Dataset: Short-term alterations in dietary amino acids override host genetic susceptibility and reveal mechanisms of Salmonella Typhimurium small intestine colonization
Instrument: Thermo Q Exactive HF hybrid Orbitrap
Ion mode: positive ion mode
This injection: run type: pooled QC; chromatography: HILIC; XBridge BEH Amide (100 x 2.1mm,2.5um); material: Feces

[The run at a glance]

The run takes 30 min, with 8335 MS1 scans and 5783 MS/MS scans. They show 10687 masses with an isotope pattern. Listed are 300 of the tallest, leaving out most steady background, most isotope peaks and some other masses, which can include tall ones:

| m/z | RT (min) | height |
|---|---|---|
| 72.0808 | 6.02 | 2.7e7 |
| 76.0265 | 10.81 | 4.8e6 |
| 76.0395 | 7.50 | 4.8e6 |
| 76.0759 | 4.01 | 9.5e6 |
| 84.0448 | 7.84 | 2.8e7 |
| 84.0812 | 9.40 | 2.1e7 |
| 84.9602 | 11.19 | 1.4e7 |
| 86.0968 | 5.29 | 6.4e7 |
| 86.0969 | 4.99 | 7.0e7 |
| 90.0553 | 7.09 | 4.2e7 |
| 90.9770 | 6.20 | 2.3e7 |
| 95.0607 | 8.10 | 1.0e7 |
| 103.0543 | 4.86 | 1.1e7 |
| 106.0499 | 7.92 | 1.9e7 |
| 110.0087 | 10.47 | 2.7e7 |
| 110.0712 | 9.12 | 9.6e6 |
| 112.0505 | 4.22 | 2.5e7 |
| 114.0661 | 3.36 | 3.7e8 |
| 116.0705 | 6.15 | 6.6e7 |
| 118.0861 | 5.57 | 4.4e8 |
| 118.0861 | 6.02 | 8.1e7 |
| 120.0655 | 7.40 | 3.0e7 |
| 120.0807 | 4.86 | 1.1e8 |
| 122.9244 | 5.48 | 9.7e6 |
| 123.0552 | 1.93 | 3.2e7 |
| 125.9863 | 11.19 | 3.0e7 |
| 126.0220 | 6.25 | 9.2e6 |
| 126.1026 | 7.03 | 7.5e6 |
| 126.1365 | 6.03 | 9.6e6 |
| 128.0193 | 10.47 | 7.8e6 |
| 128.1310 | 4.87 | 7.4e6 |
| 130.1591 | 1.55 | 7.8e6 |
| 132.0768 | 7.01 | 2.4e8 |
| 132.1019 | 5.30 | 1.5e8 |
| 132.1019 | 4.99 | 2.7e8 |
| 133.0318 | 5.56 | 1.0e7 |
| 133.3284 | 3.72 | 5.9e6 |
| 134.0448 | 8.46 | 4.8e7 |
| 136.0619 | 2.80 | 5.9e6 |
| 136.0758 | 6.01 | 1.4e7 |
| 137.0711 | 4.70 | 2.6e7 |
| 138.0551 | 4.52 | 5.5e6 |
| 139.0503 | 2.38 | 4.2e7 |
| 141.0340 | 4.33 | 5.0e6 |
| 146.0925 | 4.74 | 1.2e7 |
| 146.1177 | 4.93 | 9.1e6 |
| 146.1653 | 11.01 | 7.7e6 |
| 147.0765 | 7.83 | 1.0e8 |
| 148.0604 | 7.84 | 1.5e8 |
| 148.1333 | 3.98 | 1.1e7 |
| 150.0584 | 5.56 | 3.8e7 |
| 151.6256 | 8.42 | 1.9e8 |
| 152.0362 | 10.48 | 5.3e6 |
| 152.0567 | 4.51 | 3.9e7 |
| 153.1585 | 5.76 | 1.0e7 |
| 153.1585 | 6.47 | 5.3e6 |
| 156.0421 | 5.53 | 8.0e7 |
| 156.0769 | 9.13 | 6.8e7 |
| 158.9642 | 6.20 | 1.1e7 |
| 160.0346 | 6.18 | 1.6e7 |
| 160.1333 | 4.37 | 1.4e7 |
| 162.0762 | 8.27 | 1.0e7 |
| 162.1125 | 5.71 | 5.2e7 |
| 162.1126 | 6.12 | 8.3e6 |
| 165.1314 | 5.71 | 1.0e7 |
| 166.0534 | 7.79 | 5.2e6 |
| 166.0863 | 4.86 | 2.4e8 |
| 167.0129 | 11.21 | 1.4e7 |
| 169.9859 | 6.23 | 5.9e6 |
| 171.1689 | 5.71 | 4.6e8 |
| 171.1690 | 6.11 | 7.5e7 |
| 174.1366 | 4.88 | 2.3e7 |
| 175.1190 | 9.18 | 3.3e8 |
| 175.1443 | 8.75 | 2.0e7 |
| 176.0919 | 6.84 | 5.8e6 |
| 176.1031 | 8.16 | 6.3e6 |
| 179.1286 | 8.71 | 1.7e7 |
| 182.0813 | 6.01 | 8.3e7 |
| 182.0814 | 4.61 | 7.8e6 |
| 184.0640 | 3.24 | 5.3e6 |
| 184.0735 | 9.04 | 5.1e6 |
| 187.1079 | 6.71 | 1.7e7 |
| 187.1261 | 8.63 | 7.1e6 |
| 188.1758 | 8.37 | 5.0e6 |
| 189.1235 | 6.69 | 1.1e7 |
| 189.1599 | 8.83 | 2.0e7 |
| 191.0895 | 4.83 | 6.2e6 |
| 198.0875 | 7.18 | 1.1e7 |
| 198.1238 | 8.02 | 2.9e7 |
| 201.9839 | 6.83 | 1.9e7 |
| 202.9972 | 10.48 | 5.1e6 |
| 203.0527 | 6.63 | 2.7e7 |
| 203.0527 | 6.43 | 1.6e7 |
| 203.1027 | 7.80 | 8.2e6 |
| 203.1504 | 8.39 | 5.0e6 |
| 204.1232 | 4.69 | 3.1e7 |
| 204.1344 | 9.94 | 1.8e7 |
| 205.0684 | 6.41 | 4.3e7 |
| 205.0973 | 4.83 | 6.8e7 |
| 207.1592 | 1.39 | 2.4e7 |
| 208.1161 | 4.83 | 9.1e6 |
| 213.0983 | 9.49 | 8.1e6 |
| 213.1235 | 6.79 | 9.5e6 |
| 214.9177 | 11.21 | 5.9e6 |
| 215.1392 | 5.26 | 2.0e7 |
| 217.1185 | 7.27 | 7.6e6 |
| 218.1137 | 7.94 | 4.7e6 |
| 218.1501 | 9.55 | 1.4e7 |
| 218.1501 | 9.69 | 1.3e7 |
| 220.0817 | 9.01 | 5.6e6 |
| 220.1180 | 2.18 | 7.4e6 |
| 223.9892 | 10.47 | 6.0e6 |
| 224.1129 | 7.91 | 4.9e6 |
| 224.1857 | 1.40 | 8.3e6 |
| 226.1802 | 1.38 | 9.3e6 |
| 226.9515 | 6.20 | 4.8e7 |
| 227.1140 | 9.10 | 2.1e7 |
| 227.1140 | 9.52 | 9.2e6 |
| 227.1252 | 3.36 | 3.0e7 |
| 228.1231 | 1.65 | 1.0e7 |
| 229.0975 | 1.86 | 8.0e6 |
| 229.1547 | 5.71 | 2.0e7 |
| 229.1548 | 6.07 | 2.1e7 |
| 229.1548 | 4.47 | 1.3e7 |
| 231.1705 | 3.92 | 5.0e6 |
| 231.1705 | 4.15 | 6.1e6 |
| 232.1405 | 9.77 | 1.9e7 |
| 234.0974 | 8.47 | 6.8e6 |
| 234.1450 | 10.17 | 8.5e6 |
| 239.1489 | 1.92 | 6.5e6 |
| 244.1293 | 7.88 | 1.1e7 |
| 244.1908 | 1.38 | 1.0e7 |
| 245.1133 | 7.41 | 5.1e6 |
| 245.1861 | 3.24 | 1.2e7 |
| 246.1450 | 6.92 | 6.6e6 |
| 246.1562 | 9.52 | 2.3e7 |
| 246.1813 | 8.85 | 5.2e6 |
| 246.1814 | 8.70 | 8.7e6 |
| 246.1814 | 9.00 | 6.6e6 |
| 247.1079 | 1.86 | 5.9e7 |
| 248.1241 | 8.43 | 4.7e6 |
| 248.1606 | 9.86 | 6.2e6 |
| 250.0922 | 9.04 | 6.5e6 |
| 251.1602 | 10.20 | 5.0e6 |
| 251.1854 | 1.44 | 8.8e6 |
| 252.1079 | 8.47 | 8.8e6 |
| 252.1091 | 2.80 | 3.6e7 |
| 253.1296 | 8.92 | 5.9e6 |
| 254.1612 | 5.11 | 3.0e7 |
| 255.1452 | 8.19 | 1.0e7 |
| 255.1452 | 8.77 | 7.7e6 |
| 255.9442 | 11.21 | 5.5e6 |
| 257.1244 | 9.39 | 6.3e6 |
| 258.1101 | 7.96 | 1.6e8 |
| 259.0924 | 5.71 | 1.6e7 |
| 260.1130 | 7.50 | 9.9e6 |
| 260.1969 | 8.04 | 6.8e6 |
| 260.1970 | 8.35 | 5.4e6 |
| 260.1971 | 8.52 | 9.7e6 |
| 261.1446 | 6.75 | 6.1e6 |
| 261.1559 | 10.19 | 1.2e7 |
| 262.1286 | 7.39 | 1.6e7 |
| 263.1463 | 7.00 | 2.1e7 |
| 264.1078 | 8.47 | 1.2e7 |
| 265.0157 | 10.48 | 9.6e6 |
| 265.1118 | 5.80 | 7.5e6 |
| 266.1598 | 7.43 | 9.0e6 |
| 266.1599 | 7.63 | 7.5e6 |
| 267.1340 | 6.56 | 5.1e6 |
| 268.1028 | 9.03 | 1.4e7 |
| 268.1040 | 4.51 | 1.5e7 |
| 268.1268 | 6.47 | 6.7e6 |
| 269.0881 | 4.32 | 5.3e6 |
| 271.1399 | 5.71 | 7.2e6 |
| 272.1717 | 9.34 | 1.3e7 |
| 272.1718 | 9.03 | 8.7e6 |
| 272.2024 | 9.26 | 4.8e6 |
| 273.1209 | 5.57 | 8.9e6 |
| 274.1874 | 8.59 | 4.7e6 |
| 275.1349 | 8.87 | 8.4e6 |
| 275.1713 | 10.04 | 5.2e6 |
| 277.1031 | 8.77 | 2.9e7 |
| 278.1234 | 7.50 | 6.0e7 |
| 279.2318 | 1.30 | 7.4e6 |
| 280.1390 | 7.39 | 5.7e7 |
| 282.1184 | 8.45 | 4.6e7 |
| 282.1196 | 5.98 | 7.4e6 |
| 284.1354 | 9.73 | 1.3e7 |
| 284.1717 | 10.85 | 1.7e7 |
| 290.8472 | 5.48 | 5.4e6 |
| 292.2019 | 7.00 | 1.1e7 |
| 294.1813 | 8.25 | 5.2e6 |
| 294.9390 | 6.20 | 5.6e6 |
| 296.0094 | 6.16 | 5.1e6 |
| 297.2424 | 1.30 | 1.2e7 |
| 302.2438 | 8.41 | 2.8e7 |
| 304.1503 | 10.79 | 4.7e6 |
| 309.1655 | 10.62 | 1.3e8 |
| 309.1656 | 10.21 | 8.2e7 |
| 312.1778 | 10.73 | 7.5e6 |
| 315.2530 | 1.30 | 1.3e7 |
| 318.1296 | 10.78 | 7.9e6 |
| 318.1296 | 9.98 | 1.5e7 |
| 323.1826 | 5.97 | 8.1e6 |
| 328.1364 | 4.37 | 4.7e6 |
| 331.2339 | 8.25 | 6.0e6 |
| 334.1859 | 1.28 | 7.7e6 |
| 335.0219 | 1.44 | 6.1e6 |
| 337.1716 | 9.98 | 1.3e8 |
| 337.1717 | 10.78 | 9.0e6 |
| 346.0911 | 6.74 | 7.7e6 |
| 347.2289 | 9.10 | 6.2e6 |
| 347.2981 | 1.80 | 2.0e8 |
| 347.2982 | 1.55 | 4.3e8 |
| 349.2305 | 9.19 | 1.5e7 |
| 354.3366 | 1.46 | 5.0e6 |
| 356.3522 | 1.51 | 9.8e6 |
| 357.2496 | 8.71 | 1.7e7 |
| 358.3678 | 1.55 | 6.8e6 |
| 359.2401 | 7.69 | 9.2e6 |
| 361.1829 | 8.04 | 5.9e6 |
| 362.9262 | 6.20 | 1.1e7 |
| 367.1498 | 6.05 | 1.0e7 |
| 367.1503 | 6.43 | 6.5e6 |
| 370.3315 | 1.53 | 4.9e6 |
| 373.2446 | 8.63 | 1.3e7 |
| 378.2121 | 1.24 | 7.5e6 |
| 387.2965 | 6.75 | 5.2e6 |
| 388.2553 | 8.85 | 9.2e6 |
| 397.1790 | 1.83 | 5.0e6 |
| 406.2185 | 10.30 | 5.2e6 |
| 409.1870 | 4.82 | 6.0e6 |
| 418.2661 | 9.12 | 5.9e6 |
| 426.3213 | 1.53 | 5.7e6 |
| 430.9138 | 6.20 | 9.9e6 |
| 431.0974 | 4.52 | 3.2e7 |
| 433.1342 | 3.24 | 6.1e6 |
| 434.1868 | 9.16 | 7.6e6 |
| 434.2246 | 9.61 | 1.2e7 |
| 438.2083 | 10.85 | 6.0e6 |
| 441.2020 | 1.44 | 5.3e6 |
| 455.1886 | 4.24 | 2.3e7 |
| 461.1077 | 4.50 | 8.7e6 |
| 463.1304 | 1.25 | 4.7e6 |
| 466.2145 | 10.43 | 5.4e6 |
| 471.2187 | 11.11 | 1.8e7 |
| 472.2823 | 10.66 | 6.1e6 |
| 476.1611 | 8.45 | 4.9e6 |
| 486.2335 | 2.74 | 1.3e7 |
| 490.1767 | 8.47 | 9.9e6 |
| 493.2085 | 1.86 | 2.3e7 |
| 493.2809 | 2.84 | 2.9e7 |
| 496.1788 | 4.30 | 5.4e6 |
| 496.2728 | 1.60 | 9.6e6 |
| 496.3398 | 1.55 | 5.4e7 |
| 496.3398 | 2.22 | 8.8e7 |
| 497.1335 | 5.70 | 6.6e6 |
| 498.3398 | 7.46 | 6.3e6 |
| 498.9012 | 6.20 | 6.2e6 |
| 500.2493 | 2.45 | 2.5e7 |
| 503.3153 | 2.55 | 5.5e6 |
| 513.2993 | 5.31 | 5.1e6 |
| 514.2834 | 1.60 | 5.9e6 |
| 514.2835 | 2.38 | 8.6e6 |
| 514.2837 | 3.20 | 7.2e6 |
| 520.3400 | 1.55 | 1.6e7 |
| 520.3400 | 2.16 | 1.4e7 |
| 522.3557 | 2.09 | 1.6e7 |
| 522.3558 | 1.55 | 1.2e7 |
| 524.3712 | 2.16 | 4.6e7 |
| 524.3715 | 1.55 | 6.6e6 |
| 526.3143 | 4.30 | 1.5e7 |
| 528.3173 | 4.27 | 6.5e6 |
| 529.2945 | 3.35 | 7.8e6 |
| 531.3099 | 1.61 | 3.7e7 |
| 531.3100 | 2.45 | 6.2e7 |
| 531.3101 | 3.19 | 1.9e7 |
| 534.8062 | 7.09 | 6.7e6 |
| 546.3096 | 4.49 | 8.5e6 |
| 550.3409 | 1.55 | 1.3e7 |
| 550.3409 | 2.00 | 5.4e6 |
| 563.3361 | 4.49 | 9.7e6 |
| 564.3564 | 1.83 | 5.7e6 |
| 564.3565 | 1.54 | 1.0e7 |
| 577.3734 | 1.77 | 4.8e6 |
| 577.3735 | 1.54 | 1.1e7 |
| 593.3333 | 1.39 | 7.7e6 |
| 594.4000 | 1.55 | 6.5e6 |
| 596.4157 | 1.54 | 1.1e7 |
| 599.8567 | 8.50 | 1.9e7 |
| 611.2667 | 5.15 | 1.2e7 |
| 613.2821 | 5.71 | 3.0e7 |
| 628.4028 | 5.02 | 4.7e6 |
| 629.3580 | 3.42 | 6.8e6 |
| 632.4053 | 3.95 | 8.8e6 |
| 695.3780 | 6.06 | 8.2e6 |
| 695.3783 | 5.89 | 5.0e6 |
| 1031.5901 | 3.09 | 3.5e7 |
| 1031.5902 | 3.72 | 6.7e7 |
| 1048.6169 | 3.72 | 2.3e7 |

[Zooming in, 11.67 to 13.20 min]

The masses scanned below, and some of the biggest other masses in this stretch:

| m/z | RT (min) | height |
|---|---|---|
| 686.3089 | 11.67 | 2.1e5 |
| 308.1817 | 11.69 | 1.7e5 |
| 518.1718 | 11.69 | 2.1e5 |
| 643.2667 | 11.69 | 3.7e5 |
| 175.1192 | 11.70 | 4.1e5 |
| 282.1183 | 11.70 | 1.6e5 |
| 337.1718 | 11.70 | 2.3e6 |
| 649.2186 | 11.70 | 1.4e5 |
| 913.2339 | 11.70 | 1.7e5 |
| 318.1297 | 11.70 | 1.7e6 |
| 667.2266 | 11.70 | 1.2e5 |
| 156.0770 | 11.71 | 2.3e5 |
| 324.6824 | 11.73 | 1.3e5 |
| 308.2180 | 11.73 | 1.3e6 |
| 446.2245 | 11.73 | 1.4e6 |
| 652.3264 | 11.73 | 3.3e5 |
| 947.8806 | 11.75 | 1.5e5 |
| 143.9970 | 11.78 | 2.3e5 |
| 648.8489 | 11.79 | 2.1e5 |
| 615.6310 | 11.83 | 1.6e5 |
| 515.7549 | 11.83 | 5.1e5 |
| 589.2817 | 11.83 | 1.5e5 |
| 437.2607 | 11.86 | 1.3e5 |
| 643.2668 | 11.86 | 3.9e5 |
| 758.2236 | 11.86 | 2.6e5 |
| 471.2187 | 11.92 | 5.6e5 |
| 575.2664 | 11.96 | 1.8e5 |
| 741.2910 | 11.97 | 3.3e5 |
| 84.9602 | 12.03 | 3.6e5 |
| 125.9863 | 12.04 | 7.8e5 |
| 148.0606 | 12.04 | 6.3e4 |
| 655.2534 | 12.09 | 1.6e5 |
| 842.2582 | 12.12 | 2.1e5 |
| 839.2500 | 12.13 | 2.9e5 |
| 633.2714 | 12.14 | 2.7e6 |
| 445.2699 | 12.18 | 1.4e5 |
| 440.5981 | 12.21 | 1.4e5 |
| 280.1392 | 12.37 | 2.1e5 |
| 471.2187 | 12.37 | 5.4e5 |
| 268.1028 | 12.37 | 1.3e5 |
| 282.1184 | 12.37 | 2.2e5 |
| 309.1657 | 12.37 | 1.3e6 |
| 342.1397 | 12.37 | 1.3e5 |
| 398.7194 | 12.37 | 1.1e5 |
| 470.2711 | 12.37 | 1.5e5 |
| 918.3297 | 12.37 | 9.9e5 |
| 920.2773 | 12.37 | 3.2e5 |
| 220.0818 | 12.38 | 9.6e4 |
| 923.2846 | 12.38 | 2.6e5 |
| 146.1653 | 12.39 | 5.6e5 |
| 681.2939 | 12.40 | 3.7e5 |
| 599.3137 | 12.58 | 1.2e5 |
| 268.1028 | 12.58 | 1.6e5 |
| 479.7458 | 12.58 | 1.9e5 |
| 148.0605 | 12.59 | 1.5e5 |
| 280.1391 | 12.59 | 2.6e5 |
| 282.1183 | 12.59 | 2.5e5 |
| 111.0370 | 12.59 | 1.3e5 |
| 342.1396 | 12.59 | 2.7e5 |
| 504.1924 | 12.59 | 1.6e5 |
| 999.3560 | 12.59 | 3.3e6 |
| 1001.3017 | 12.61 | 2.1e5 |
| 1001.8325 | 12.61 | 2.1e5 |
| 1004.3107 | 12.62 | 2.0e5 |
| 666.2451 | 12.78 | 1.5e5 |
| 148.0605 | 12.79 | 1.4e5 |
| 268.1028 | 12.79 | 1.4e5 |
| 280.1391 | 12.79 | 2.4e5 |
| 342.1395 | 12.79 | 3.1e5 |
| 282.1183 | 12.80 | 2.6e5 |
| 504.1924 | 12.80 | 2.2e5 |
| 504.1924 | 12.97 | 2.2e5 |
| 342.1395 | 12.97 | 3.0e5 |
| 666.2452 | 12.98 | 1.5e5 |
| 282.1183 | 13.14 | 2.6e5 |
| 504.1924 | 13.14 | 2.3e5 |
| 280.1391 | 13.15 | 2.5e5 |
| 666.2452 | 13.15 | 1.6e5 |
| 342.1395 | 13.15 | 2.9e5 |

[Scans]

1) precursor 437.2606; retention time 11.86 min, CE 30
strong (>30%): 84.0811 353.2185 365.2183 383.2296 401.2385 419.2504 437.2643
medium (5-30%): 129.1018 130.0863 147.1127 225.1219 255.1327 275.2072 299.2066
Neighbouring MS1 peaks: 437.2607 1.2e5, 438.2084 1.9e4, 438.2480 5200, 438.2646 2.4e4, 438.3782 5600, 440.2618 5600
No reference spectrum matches. Formula candidates: C18H37N4O8+ 0.58. Top candidate: [M+H]+ of C18H36N4O8. Assuming C18H37N4O8+: fragment formulas: 419.2504 C18H35N4O7+, 383.2296 C18H31N4O5+, 353.2185 C17H29N4O4+, 275.2072 C12H27N4O3+, 147.1127 C6H15N2O2+, 130.0863 C6H12NO2+, 129.1018 C6H13N2O+, 84.0811 C5H10N+. Mass differences fit H2O to 419.2504, 3 H2O to 383.2296, C6H10O5 to 275.2072.

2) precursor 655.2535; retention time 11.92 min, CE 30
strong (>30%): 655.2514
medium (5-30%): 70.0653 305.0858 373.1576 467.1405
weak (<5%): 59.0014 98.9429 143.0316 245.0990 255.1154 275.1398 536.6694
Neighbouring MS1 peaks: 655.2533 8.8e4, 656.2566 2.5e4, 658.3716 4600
C24H44N2NaO17+; most likely C24H44N2O17 as [M+Na]+. No structure assigned. This ion alone may not settle the call.
Peak formulas, by exact mass: 70.0653: C4H8N+; 143.0316: C4H8NaO4+; 275.1398: C15H19N2O3+; 373.1576: C14H26N2NaO8+; 467.1405: C18H27O14+; 655.2514: C24H44N2NaO17+ (precursor)

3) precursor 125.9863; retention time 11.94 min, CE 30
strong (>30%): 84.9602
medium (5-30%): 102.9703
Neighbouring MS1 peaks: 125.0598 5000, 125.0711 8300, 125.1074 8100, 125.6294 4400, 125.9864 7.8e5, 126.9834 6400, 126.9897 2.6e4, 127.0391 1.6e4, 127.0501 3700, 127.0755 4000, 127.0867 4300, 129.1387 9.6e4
Reads as calcium adduct ion (CaC3H4NO2+).

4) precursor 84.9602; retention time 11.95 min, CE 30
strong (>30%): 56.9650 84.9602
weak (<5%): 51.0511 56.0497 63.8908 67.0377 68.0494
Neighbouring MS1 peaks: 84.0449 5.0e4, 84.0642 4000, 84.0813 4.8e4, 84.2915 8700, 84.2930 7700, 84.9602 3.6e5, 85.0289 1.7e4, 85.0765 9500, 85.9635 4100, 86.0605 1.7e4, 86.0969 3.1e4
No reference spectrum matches. Formula: undetermined. Mass differences fit CO to 56.9650.

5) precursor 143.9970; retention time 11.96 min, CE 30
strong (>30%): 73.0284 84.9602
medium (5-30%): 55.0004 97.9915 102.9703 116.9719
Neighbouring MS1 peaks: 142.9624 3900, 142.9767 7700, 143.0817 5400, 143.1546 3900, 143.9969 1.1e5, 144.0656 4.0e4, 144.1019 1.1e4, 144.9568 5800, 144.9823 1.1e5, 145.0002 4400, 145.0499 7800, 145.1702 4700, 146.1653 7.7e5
Reads as inorganic or metal-containing ion. A better scan would help confirm this.

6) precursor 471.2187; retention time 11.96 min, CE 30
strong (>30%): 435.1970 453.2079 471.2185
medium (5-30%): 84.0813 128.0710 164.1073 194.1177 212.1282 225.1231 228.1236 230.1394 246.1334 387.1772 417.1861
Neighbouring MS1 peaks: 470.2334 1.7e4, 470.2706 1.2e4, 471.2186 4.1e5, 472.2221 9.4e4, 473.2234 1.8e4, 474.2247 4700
[M+H]+ of C18H34N2O12; a weak lead is O=C(O)C(CCCCNCC(=O)C(O)C(O)C(O)CO)NCC(=O)C(O)C(O)C(O)CO or something close to it.
Structure candidates for C18H34N2O12 [M+H]+, most likely first: 19% O=C(O)C(CCCCNCC(=O)C(O)C(O)C(O)CO)NCC(=O)C(O)C(O)C(O)CO; 12% NC(CCCCNCC1(O)OCC(O)C(OC2OC(CO)C(O)C(O)C2O)C1O)C(=O)O; 8% NC(CCCCNCC(=O)C(O)C(OC1OC(CO)C(O)C(O)C1O)C(O)CO)C(=O)O; 61% something else
Peak formulas, by exact mass: 84.0813: C5H10N+; 128.0710: C6H10NO2+; 164.1073: C10H14NO+; 194.1177: C11H16NO2+; 212.1282: C11H18NO3+; 225.1231: C11H17N2O3+; 228.1236: C11H18NO4+; 230.1394: C11H20NO4+; 246.1334: C11H20NO5+; 387.1772: C17H27N2O8+; 417.1861: C18H29N2O9+ loss of 3 H2O; 435.1970: C18H31N2O10+ loss of 2 H2O; 453.2079: C18H33N2O11+ loss of H2O; 471.2185: C18H35N2O12+ (precursor)

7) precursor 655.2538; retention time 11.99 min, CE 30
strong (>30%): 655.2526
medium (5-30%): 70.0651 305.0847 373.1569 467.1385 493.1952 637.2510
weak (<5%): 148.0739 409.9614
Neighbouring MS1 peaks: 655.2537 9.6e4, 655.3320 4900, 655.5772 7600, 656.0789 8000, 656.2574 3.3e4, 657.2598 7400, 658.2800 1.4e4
C24H44N2NaO17+; most likely C24H44N2O17 as [M+Na]+. No structure assigned. This ion alone may not settle the call.
Peak formulas, by exact mass: 70.0651: C4H8N+; 148.0739: C7H11NNaO+; 305.0847: C10H18NaO9+; 467.1385: C16H28NaO14+ loss of C8H16N2O3; 655.2526: C24H44N2NaO17+ (precursor)

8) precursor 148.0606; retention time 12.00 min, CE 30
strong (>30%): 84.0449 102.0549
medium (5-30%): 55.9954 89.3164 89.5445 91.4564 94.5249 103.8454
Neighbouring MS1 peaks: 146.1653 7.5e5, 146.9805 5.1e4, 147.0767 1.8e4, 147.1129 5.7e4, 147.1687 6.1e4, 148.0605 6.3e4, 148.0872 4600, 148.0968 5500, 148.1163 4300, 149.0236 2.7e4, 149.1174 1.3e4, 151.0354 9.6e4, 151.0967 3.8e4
C5H10NO4+; most likely C5H9NO4 as [M+H]+. No structure assigned.
Structure candidates for C5H9NO4 [M+H]+, most likely first: 24% glutamic acid, NC(CCC(=O)O)C(=O)O; 8% 3-(Carboxymethylamino)propanoic acid, O=C(O)CCNCC(=O)O; 4% 4-Hydroxyglutamate semialdehyde, NC(CC(O)C=O)C(=O)O; 64% something else
Peak formulas, by exact mass: 84.0449: C4H6NO+ loss of CH2O2 + H2O; 102.0549: C4H8NO2+ loss of CH2O2

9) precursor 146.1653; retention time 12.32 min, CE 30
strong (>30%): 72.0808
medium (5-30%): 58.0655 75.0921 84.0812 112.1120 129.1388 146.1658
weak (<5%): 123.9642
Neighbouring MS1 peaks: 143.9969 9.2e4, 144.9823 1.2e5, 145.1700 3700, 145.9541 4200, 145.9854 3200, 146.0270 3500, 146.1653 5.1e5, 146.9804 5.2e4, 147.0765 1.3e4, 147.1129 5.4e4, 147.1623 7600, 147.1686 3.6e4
[M+H]+, C7H19N3, NCCCCNCCCN, spermidine [level 2].
Peak formulas, by exact mass: 58.0655: C3H8N+ loss of C4H12N2; 72.0808: C4H10N+ loss of C3H10N2; 75.0921: C3H11N2+ loss of C4H9N; 129.1388: C7H17N2+ loss of NH3; 146.1658: C7H20N3+ (precursor)

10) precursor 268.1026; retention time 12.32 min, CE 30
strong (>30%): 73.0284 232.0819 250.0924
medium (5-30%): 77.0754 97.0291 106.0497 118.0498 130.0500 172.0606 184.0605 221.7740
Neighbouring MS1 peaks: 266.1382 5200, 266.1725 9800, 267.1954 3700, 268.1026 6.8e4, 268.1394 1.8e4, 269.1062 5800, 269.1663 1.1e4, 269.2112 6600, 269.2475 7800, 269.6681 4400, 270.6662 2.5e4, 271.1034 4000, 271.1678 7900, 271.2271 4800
C9H18NO8+; most likely C9H17NO8 as [M+H]+. No structure assigned.
Peak formulas, by exact mass: 73.0284: C3H5O2+ loss of C6H13NO6; 97.0291: C5H5O2+; 106.0497: C3H8NO3+ loss of C6H10O5; 118.0498: C4H8NO3+ loss of C5H10O5; 130.0500: C5H8NO3+ loss of C4H10O5; 172.0606: C7H10NO4+; 184.0605: C8H10NO4+; 232.0819: C9H14NO6+ loss of 2 H2O; 250.0924: C9H16NO7+ loss of H2O

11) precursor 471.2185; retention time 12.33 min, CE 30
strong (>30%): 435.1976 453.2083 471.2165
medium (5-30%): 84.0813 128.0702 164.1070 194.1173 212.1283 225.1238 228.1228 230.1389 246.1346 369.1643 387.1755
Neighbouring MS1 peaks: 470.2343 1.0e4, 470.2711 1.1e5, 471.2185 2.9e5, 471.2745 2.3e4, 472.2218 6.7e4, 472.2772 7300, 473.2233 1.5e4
The ion is C18H35N2O12+.
Peak formulas, by exact mass: 84.0813: C5H10N+; 128.0702: C6H10NO2+; 164.1070: C10H14NO+; 194.1173: C11H16NO2+; 212.1283: C11H18NO3+; 225.1238: C11H17N2O3+; 228.1228: C11H18NO4+; 230.1389: C11H20NO4+; 246.1346: C11H20NO5+; 387.1755: C17H27N2O8+; 435.1976: C18H31N2O10+ loss of 2 H2O; 453.2083: C18H33N2O11+ loss of H2O; 471.2165: C18H35N2O12+ (precursor)

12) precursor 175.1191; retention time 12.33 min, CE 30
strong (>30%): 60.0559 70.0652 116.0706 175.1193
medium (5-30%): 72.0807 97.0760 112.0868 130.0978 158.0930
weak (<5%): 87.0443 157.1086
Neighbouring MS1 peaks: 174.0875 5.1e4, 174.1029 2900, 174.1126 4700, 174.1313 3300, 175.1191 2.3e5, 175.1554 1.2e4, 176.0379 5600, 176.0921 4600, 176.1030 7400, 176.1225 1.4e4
C6H14N4O2, seen as [M+H]+. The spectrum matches Arginine, N=C(N)NCCCC(N)C(=O)O (MSI level 2).
Peak formulas, by exact mass: 70.0652: C4H8N+ loss of C2H7N3O2; 72.0807: C4H10N+ loss of C2H5N3O2; 112.0868: C5H10N3+ loss of CH5NO2; 116.0706: C5H10NO2+ loss of CH5N3; 130.0978: C5H12N3O+ loss of CH3NO; 157.1086: C6H13N4O+ loss of H2O; 158.0930: C6H12N3O2+ loss of NH3; 175.1193: C6H15N4O2+ (precursor)

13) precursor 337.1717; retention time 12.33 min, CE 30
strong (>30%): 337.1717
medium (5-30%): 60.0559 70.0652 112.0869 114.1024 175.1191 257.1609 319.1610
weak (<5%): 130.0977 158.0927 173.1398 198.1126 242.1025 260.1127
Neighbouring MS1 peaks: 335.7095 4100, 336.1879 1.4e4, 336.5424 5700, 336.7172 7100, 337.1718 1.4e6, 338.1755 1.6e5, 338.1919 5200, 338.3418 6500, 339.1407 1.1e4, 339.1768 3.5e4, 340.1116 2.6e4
C12H25N4O7+; most likely C12H24N4O7 as [M+H]+. No structure assigned.
Structure candidates for C12H24N4O7 [M+H]+, most likely first: 22% N2-Fructopyranosylarginine, N=C(N)NCCCC(NCC1(O)OCC(O)C(O)C1O)C(=O)O; 9% NC(N)=NCCCC(NCC(=O)C(O)C(O)C(O)CO)C(=O)O; 5% NC(N)=NCCCC(NC1C(O)OC(CO)C(O)C1O)C(=O)O; 64% something else
Peak formulas, by exact mass: 70.0652: C4H8N+; 112.0869: C5H10N3+; 114.1024: C5H12N3+; 130.0977: C5H12N3O+; 158.0927: C6H12N3O2+ loss of C6H13NO5; 173.1398: C7H17N4O+ loss of C5H8O6; 175.1191: C6H15N4O2+ loss of C6H10O5; 198.1126: C10H16NO3+ loss of C2H9N3O4; 242.1025: C11H16NO5+; 257.1609: C11H21N4O3+ loss of CH4O4; 260.1127: C11H18NO6+ loss of CH7N3O; 319.1610: C12H23N4O6+ loss of H2O; 337.1717: C12H25N4O7+ (precursor)

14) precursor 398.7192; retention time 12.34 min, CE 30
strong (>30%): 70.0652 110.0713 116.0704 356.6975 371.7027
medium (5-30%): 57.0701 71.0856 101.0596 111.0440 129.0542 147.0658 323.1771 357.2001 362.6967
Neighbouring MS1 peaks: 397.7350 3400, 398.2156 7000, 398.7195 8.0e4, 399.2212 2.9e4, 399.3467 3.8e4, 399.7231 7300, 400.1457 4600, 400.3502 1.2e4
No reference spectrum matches. Formula: undetermined. By mass alone: 147.0658 C6H11O4+, 116.0704 C5H10NO2+, 111.0440 C6H7O2+, 110.0713 C5H8N3+, 101.0596 C5H9O2+, 71.0856 C5H11+, 70.0652 C4H8N+, 57.0701 C4H9+. Commonly read as 110.0713 (histidine immonium), 70.0652 (proline immonium), though other structures fit.

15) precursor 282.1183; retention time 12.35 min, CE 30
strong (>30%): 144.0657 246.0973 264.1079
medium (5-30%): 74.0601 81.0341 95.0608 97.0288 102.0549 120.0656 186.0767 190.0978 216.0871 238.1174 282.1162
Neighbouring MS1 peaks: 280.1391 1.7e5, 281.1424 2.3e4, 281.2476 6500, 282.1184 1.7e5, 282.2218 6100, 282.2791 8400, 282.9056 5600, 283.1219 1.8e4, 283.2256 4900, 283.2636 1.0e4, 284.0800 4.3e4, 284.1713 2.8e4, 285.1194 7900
C10H20NO8+; most likely C10H19NO8 as [M+H]+. No structure assigned.
Structure candidates for C10H19NO8 [M+H]+, most likely first: 13% CC(O)C(NCC1(O)OCC(O)C(O)C1O)C(=O)O; 9% CC(O)C(NC(C=O)C(O)C(O)C(O)CO)C(=O)O (in silico); 7% CC(O)C(N)C(=O)OC(C=O)C(O)C(O)C(O)CO; 5% CC(OCC1OC(O)C(O)C(O)C1O)C(N)C(=O)O; 66% something else
Peak formulas, by exact mass: 74.0601: C3H8NO+; 81.0341: C5H5O+; 97.0288: C5H5O2+; 102.0549: C4H8NO2+ loss of C6H12O6; 120.0656: C4H10NO3+ loss of C6H10O5; 144.0657: C6H10NO3+ loss of C4H10O5; 186.0767: C8H12NO4+; 216.0871: C9H14NO5+; 246.0973: C10H16NO6+ loss of 2 H2O; 264.1079: C10H18NO7+ loss of H2O; 282.1162: C10H20NO8+ (precursor)

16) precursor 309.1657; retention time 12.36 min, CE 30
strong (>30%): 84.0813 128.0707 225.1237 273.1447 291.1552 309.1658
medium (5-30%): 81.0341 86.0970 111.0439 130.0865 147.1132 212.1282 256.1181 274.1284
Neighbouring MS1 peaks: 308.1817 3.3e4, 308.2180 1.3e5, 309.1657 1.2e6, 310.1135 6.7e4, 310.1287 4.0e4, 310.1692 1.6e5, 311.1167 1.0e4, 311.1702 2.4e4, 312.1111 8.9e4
C12H24N2O7, [M+H]+: fructosyl-lysine or an isomer (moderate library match). NC(CCCCNCC(=O)C(O)C(O)C(O)CO)C(=O)O.
Peak formulas, by exact mass: 81.0341: C5H5O+; 84.0813: C5H10N+; 86.0970: C5H12N+; 111.0439: C6H7O2+; 128.0707: C6H10NO2+ loss of C6H15NO5; 130.0865: C6H12NO2+ loss of C6H13NO5; 147.1132: C6H15N2O2+ loss of C6H10O5; 212.1282: C11H18NO3+; 225.1237: C11H17N2O3+; 256.1181: C12H18NO5+ loss of 2 H2O + NH3; 273.1447: C12H21N2O5+ loss of 2 H2O; 291.1552: C12H23N2O6+ loss of H2O; 309.1658: C12H25N2O7+ (precursor)

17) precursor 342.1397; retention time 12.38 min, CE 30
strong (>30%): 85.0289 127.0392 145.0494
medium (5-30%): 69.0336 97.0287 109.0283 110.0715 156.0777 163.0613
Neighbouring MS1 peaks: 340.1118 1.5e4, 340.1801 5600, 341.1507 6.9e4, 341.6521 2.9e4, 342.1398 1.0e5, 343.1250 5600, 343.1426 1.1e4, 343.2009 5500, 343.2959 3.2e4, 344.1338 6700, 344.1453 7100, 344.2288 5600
C12H24NO10+; most likely C12H20O10 as [M+NH4]+. No structure assigned.
Structure candidates for C12H20O10 [M+NH4]+, most likely first: 11% bis-fructose 2',1:2,1'-dianhydride, OCC1OC2(COC3(CO2)OC(CO)C(O)C3O)C(O)C1O; 10% OCC1OC(O)C(O)C(O)C1OC1OC2COC(C2O)C1O; 10% OCC1OC2OCC3(OCC(O)C(O)C3O)OC2C(O)C1O; 10% OCC1OC2OC3C(OC(CO)C(O)C3O)OC2C(O)C1O; 9% OCC1OC2OCC3(OC(CO)C(O)C3O)OC2C(O)C1O; 50% something else
Peak formulas, by exact mass: 69.0336: C4H5O+; 85.0289: C4H5O2+; 97.0287: C5H5O2+; 109.0283: C6H5O2+; 127.0392: C6H7O3+; 145.0494: C6H9O4+ loss of C6H15NO6

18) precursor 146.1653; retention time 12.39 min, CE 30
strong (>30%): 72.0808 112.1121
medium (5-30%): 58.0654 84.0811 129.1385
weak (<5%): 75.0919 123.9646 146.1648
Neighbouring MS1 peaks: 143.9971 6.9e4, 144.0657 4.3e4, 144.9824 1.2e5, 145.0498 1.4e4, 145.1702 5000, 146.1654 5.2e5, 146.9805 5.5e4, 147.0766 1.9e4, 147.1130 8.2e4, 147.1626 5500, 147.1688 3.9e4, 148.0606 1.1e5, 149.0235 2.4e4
spermidine, C7H19N3, [M+H]+, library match (level 2). SMILES NCCCCNCCCN.
Peak formulas, by exact mass: 58.0654: C3H8N+ loss of C4H12N2; 72.0808: C4H10N+ loss of C3H10N2; 75.0919: C3H11N2+ loss of C4H9N; 129.1385: C7H17N2+ loss of NH3; 146.1648: C7H20N3+ (precursor)

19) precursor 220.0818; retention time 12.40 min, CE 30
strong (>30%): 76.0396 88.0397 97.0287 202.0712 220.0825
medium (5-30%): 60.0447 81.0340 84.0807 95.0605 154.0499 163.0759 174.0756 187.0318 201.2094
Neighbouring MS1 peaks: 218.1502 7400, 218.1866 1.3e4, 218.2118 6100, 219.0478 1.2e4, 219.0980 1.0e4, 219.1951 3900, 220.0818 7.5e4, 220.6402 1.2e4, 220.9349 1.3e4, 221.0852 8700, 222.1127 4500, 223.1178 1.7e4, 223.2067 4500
The ion is C8H14NO6+. Class: Carboxylic acids and derivatives.
Peak formulas, by exact mass: 60.0447: C2H6NO+ loss of C6H8O5; 76.0396: C2H6NO2+ loss of C6H8O4; 81.0340: C5H5O+ loss of C3H9NO5; 84.0807: C5H10N+ loss of C3H4O6; 88.0397: C3H6NO2+ loss of C5H8O4; 97.0287: C5H5O2+ loss of C3H9NO4; 154.0499: C7H8NO3+; 174.0756: C7H12NO4+ loss of CH2O2; 202.0712: C8H12NO5+ loss of H2O; 220.0825: C8H14NO6+ (precursor)

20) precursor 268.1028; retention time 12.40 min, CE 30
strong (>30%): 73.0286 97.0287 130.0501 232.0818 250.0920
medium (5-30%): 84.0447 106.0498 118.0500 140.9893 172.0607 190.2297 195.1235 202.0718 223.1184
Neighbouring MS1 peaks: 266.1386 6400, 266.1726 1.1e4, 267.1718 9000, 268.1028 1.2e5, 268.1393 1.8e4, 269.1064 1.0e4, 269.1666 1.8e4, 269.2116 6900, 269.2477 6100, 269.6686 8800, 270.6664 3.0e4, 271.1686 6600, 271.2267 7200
C9H18NO8+; most likely C9H17NO8 as [M+H]+. No structure assigned.
Peak formulas, by exact mass: 73.0286: C3H5O2+ loss of C6H13NO6; 84.0447: C4H6NO+ loss of C5H12O7; 97.0287: C5H5O2+; 106.0498: C3H8NO3+ loss of C6H10O5; 118.0500: C4H8NO3+ loss of C5H10O5; 130.0501: C5H8NO3+ loss of C4H10O5; 172.0607: C7H10NO4+; 202.0718: C8H12NO5+; 232.0818: C9H14NO6+ loss of 2 H2O; 250.0920: C9H16NO7+ loss of H2O

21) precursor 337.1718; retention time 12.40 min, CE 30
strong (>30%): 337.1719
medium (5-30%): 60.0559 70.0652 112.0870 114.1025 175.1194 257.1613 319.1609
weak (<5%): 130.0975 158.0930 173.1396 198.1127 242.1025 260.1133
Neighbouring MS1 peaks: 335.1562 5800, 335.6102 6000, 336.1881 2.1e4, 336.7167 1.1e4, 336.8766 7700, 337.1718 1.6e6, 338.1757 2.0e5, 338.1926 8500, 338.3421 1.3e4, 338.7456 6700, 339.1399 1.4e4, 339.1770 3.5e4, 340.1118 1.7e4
C12H25N4O7+; most likely C12H24N4O7 as [M+H]+. No structure assigned.
Structure candidates for C12H24N4O7 [M+H]+, most likely first: 22% N2-Fructopyranosylarginine, N=C(N)NCCCC(NCC1(O)OCC(O)C(O)C1O)C(=O)O; 9% NC(N)=NCCCC(NCC(=O)C(O)C(O)C(O)CO)C(=O)O; 5% NC(N)=NCCCC(NC1C(O)OC(CO)C(O)C1O)C(=O)O; 64% something else
Peak formulas, by exact mass: 70.0652: C4H8N+; 112.0870: C5H10N3+; 114.1025: C5H12N3+; 130.0975: C5H12N3O+; 158.0930: C6H12N3O2+ loss of C6H13NO5; 173.1396: C7H17N4O+ loss of C5H8O6; 175.1194: C6H15N4O2+ loss of C6H10O5; 198.1127: C10H16NO3+ loss of C2H9N3O4; 242.1025: C11H16NO5+; 257.1613: C11H21N4O3+ loss of CH4O4; 260.1133: C11H18NO6+ loss of CH7N3O; 319.1609: C12H23N4O6+ loss of H2O; 337.1719: C12H25N4O7+ (precursor)

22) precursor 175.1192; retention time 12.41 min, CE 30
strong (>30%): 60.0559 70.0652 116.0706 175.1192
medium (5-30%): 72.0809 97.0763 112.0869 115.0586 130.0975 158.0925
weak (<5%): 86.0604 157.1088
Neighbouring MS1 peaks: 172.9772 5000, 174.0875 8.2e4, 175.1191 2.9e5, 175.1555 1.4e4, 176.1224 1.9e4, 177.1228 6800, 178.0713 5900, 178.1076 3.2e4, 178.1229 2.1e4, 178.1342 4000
Comes out with scan 13, which has this ion among its fragments, so it may be a piece formed before the scan. Without that clue: Level 2: Arginine | C6H14N4O2 | [M+H]+ | N=C(N)NCCCC(N)C(=O)O. (Organic acids and derivatives / Carboxylic acids and derivatives).
Peak formulas, by exact mass: 70.0652: C4H8N+ loss of C2H7N3O2; 72.0809: C4H10N+ loss of C2H5N3O2; 112.0869: C5H10N3+ loss of CH5NO2; 116.0706: C5H10NO2+ loss of CH5N3; 130.0975: C5H12N3O+ loss of CH3NO; 157.1088: C6H13N4O+ loss of H2O; 158.0925: C6H12N3O2+ loss of NH3; 175.1192: C6H15N4O2+ (precursor)

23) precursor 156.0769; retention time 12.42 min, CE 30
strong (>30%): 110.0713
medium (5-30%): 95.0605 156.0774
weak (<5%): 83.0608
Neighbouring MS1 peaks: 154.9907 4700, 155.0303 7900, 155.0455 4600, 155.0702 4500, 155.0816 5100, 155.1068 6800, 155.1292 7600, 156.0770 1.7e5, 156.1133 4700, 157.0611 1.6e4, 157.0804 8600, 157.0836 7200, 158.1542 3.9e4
histidine, NC(Cc1c[nH]cn1)C(=O)O; C6H9N3O2, [M+H]+. No standard was run.
Structure candidates for C6H9N3O2 [M+H]+, most likely first: 90% histidine, NC(Cc1c[nH]cn1)C(=O)O; 10% something else
Peak formulas, by exact mass: 95.0605: C5H7N2+ loss of CH3NO2; 110.0713: C5H8N3+ histidine immonium; 156.0774: C6H10N3O2+ (precursor)

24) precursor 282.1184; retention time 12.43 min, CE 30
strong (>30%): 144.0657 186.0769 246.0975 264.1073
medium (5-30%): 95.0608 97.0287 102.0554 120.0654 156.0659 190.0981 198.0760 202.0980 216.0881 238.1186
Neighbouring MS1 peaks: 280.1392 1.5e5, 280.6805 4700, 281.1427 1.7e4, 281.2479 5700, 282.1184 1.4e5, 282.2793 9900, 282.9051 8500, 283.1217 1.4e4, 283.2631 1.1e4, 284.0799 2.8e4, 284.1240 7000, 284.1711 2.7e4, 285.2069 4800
C10H20NO8+; most likely C10H19NO8 as [M+H]+. No structure assigned.
Structure candidates for C10H19NO8 [M+H]+, most likely first: 13% CC(O)C(NCC1(O)OCC(O)C(O)C1O)C(=O)O; 9% CC(O)C(NC(C=O)C(O)C(O)C(O)CO)C(=O)O (in silico); 7% CC(O)C(N)C(=O)OC(C=O)C(O)C(O)C(O)CO; 5% CC(OCC1OC(O)C(O)C(O)C1O)C(N)C(=O)O; 66% something else
Peak formulas, by exact mass: 97.0287: C5H5O2+; 102.0554: C4H8NO2+ loss of C6H12O6; 120.0654: C4H10NO3+ loss of C6H10O5; 144.0657: C6H10NO3+ loss of C4H10O5; 156.0659: C7H10NO3+; 186.0769: C8H12NO4+; 198.0760: C9H12NO4+; 246.0975: C10H16NO6+ loss of 2 H2O; 264.1073: C10H18NO7+ loss of H2O

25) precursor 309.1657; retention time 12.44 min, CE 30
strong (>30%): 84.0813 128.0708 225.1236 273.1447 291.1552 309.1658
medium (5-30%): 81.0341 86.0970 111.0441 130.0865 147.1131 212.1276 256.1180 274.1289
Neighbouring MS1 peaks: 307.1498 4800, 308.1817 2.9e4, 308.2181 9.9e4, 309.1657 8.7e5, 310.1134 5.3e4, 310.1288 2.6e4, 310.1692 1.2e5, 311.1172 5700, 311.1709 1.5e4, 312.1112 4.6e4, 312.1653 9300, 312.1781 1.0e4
Tentative: fructosyl-lysine (C12H24N2O7, [M+H]+), NC(CCCCNCC(=O)C(O)C(O)C(O)CO)C(=O)O, or a close isomer. Class: Organic acids and derivatives / Carboxylic acids and derivatives.
Peak formulas, by exact mass: 81.0341: C5H5O+; 84.0813: C5H10N+; 86.0970: C5H12N+; 111.0441: C6H7O2+; 128.0708: C6H10NO2+ loss of C6H15NO5; 130.0865: C6H12NO2+ loss of C6H13NO5; 147.1131: C6H15N2O2+ loss of C6H10O5; 212.1276: C11H18NO3+; 225.1236: C11H17N2O3+; 256.1180: C12H18NO5+ loss of 2 H2O + NH3; 273.1447: C12H21N2O5+ loss of 2 H2O; 291.1552: C12H23N2O6+ loss of H2O; 309.1658: C12H25N2O7+ (precursor)

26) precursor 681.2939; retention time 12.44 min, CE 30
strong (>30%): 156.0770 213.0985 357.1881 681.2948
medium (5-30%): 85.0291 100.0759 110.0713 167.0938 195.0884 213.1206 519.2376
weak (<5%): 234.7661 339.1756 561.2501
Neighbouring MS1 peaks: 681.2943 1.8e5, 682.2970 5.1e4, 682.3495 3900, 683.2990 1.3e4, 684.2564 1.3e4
The ion is best explained as C23H49ClF3N4O13+.
Peak formulas, by exact mass: 85.0291: C4H5O2+; 100.0759: C5H10NO+; 110.0713: C5H8N3+; 156.0770: C6H10N3O2+; 213.0985: C8H13N4O3+; 681.2948: C23H49ClF3N4O13+ (precursor)

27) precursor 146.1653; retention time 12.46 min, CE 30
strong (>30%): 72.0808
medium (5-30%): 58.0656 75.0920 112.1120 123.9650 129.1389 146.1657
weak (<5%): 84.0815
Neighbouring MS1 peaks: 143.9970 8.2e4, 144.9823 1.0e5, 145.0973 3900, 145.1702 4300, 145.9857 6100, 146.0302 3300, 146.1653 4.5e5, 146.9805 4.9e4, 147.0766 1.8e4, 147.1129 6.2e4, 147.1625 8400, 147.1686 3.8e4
Neutral formula C7H19N3 ([M+H]+); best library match spermidine, SMILES C(N)CCCNCCCN. Belongs to Organic nitrogen compounds > Organonitrogen compounds.
Peak formulas, by exact mass: 58.0656: C3H8N+ loss of C4H12N2; 72.0808: C4H10N+ loss of C3H10N2; 75.0920: C3H11N2+ loss of C4H9N; 129.1389: C7H17N2+ loss of NH3; 146.1657: C7H20N3+ (precursor)

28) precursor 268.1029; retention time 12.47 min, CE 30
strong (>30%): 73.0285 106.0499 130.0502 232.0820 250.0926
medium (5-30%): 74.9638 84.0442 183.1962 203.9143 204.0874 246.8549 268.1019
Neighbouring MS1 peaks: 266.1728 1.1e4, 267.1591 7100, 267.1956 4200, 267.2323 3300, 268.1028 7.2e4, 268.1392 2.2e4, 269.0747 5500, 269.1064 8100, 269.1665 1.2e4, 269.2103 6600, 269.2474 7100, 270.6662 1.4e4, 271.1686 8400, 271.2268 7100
C9H18NO8+; most likely C9H17NO8 as [M+H]+. No structure assigned.
Peak formulas, by exact mass: 73.0285: C3H5O2+ loss of C6H13NO6; 84.0442: C4H6NO+ loss of C5H12O7; 106.0499: C3H8NO3+ loss of C6H10O5; 130.0502: C5H8NO3+ loss of C4H10O5; 204.0874: C8H14NO5+ loss of CH2O2 + H2O; 232.0820: C9H14NO6+ loss of 2 H2O; 250.0926: C9H16NO7+ loss of H2O; 268.1019: C9H18NO8+ (precursor)

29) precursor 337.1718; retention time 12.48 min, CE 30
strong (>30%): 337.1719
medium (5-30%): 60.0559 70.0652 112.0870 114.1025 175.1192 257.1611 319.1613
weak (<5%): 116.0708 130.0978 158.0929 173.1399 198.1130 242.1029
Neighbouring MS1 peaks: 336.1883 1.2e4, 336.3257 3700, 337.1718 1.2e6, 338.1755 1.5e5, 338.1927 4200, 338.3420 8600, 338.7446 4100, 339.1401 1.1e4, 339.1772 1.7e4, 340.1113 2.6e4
C12H25N4O7+; most likely C12H24N4O7 as [M+H]+. No structure assigned.
Structure candidates for C12H24N4O7 [M+H]+, most likely first: 22% N2-Fructopyranosylarginine, N=C(N)NCCCC(NCC1(O)OCC(O)C(O)C1O)C(=O)O; 9% NC(N)=NCCCC(NCC(=O)C(O)C(O)C(O)CO)C(=O)O; 5% NC(N)=NCCCC(NC1C(O)OC(CO)C(O)C1O)C(=O)O; 64% something else
Peak formulas, by exact mass: 70.0652: C4H8N+; 112.0870: C5H10N3+; 114.1025: C5H12N3+; 116.0708: C5H10NO2+; 130.0978: C5H12N3O+; 158.0929: C6H12N3O2+ loss of C6H13NO5; 173.1399: C7H17N4O+ loss of C5H8O6; 175.1192: C6H15N4O2+ loss of C6H10O5; 198.1130: C10H16NO3+ loss of C2H9N3O4; 242.1029: C11H16NO5+; 257.1611: C11H21N4O3+ loss of CH4O4; 319.1613: C12H23N4O6+ loss of H2O; 337.1719: C12H25N4O7+ (precursor)

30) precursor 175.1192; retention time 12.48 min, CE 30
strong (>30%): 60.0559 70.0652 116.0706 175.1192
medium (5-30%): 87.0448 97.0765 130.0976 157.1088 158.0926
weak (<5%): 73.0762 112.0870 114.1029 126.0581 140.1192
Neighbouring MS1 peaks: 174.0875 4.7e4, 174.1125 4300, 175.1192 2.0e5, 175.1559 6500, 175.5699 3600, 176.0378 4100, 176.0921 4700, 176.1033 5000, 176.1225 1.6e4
Appears at about the same time as scan 13, which has this ion among its fragments, so it may be a piece broken off in the ion source. From this scan alone: [M+H]+, C6H14N4O2, C(CCC(N)C(=O)O)NC(=N)N, Arginine [level 2].
Peak formulas, by exact mass: 70.0652: C4H8N+ loss of C2H7N3O2; 112.0870: C5H10N3+ loss of CH5NO2; 114.1029: C5H12N3+ loss of CH3NO2; 116.0706: C5H10NO2+ loss of CH5N3; 130.0976: C5H12N3O+ loss of CH3NO; 157.1088: C6H13N4O+ loss of H2O; 158.0926: C6H12N3O2+ loss of NH3; 175.1192: C6H15N4O2+ (precursor)

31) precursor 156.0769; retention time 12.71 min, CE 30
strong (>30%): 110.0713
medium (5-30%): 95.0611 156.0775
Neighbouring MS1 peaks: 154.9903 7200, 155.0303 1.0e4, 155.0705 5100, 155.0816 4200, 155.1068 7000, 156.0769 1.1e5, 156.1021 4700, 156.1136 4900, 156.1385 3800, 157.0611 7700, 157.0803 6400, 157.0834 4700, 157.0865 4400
Likely histidine, NC(Cc1c[nH]cn1)C(=O)O (C6H9N3O2, [M+H]+). Class: Carboxylic acids and derivatives.
Structure candidates for C6H9N3O2 [M+H]+, most likely first: 89% histidine, NC(Cc1c[nH]cn1)C(=O)O; 11% something else
Peak formulas, by exact mass: 95.0611: C5H7N2+ loss of CH3NO2; 110.0713: C5H8N3+ histidine immonium; 156.0775: C6H10N3O2+ (precursor)

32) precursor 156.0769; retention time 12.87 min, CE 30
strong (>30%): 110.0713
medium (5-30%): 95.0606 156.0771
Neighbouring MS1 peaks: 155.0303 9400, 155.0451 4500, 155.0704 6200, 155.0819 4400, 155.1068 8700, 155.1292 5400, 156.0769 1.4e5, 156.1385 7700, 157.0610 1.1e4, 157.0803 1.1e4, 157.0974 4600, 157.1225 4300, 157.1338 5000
Likely histidine, NC(Cc1c[nH]cn1)C(=O)O (C6H9N3O2, [M+H]+). Class: Carboxylic acids and derivatives.
Structure candidates for C6H9N3O2 [M+H]+, most likely first: 90% histidine, NC(Cc1c[nH]cn1)C(=O)O; 10% something else
Peak formulas, by exact mass: 95.0606: C5H7N2+ loss of CH3NO2; 110.0713: C5H8N3+ histidine immonium; 156.0771: C6H10N3O2+ (precursor)

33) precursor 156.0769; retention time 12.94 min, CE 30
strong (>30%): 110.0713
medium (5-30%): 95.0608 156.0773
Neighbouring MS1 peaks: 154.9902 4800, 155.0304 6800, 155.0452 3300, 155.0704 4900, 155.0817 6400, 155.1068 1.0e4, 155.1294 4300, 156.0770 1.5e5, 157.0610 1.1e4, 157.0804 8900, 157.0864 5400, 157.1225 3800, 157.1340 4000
[M+H]+ of C6H9N3O2; a weak lead is histidine, NC(Cc1c[nH]cn1)C(=O)O or something close to it.
Structure candidates for C6H9N3O2 [M+H]+, most likely first: 41% histidine, NC(Cc1c[nH]cn1)C(=O)O; 3% 3-(1-Pyrazolyl)-alanine, NC(Cn1cccn1)C(=O)O; 3% Cc1ncc(N)n1CC(=O)O (in silico); 53% something else
Peak formulas, by exact mass: 95.0608: C5H7N2+ loss of CH3NO2; 110.0713: C5H8N3+ loss of CH2O2; 156.0773: C6H10N3O2+ (precursor)

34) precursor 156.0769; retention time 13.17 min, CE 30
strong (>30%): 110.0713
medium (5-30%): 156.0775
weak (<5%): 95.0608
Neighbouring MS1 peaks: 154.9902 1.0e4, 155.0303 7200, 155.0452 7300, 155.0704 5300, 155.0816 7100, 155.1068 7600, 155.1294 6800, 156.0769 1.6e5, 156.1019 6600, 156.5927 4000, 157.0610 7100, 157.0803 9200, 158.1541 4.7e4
Likely histidine, NC(Cc1c[nH]cn1)C(=O)O (C6H9N3O2, [M+H]+). Class: Carboxylic acids and derivatives.
Structure candidates for C6H9N3O2 [M+H]+, most likely first: 90% histidine, NC(Cc1c[nH]cn1)C(=O)O; 10% something else
Peak formulas, by exact mass: 95.0608: C5H7N2+ loss of CH3NO2; 110.0713: C5H8N3+ histidine immonium; 156.0775: C6H10N3O2+ (precursor)

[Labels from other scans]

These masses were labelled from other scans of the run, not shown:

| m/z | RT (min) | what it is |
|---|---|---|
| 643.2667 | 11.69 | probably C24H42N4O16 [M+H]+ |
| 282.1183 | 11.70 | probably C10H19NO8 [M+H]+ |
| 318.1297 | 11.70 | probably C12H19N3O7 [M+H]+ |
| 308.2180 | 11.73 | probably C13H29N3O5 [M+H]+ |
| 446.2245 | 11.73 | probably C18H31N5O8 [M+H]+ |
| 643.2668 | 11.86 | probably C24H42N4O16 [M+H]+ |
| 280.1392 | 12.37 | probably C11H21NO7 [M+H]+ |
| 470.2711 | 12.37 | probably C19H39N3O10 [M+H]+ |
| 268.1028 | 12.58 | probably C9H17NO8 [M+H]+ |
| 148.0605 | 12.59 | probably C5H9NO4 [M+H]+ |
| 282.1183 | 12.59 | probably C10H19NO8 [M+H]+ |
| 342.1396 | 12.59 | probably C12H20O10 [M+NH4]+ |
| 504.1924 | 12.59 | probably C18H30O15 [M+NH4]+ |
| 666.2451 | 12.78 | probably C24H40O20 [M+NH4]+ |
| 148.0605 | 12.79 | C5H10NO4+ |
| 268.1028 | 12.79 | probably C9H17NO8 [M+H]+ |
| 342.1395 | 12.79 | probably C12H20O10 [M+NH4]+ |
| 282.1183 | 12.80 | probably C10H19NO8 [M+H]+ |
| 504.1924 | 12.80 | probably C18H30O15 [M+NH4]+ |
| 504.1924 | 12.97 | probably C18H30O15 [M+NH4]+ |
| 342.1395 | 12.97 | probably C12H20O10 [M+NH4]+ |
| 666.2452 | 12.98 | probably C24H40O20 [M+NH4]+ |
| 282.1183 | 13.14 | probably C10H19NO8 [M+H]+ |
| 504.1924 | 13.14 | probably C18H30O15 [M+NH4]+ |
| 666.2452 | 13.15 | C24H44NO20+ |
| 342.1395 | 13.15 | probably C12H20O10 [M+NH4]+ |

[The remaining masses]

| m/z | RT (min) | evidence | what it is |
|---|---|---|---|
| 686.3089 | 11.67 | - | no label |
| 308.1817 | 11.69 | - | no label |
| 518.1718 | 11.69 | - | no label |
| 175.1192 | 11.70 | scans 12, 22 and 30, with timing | putatively Arginine, C6H14N4O2 [M+H]+, though it may just be an in-source fragment of the molecule that gives 337.1718 (C12H24N4O7) |
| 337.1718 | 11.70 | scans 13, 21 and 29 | probably C12H24N4O7 [M+H]+ |
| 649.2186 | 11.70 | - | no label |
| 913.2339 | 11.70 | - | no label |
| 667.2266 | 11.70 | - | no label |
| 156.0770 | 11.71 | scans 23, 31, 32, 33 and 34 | histidine, C6H9N3O2 [M+H]+ |
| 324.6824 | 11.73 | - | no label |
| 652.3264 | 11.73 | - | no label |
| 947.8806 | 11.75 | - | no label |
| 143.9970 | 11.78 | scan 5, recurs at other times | probably an inorganic or metal-containing ion (perhaps background, or a peak's tail) |
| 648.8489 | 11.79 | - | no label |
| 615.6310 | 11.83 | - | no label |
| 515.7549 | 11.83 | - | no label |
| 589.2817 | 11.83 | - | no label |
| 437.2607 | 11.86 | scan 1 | no label |
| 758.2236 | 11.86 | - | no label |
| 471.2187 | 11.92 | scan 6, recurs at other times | tentatively O=C(O)C(CCCCNCC(=O)C(O)C(O)C(O)CO)NCC(=O)C(O)C(O)C(O)CO or an isomer, C18H34N2O12 [M+H]+ (perhaps background, or a peak's tail) |
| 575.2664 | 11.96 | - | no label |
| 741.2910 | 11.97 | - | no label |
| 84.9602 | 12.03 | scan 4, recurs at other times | no label (perhaps background, or a peak's tail) |
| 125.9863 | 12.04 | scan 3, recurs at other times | probably a calcium adduct ion (perhaps background, or a peak's tail) |
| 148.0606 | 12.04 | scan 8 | probably C5H9NO4 [M+H]+ |
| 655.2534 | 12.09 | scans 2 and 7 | probably C24H44N2O17 [M+Na]+ |
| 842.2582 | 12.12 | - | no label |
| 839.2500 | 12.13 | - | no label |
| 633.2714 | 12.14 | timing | probably [M+H]+ of the molecule that gives 655.2534 (C24H44N2O17) |
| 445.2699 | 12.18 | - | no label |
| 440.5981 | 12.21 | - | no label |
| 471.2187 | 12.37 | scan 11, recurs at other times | C18H35N2O12+ (perhaps background, or a peak's tail) |
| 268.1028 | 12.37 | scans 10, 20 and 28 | probably C9H17NO8 [M+H]+ |
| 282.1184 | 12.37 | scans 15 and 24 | probably C10H19NO8 [M+H]+ |
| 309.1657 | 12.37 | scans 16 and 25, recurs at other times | tentatively fructosyl-lysine or an isomer, C12H24N2O7 [M+H]+ (perhaps background, or a peak's tail) |
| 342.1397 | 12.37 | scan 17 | probably C12H20O10 [M+NH4]+ |
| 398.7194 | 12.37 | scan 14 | no label |
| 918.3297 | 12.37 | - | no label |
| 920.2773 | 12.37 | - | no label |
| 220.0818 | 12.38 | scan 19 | C8H14NO6+ |
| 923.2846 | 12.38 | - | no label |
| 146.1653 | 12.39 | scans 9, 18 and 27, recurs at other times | putatively spermidine, C7H19N3 [M+H]+ (perhaps background, or a peak's tail) |
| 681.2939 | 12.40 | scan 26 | C23H49ClF3N4O13+ |
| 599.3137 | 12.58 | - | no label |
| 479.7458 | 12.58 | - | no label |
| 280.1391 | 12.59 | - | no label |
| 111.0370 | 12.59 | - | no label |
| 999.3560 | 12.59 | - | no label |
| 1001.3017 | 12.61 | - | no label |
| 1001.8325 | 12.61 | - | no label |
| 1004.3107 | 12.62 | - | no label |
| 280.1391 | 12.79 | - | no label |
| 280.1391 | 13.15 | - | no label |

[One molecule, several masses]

- At 12.09 min, 2 masses probably come from one molecule, C24H44N2O17: 655.2534 [M+Na]+ and 633.2714 [M+H]+.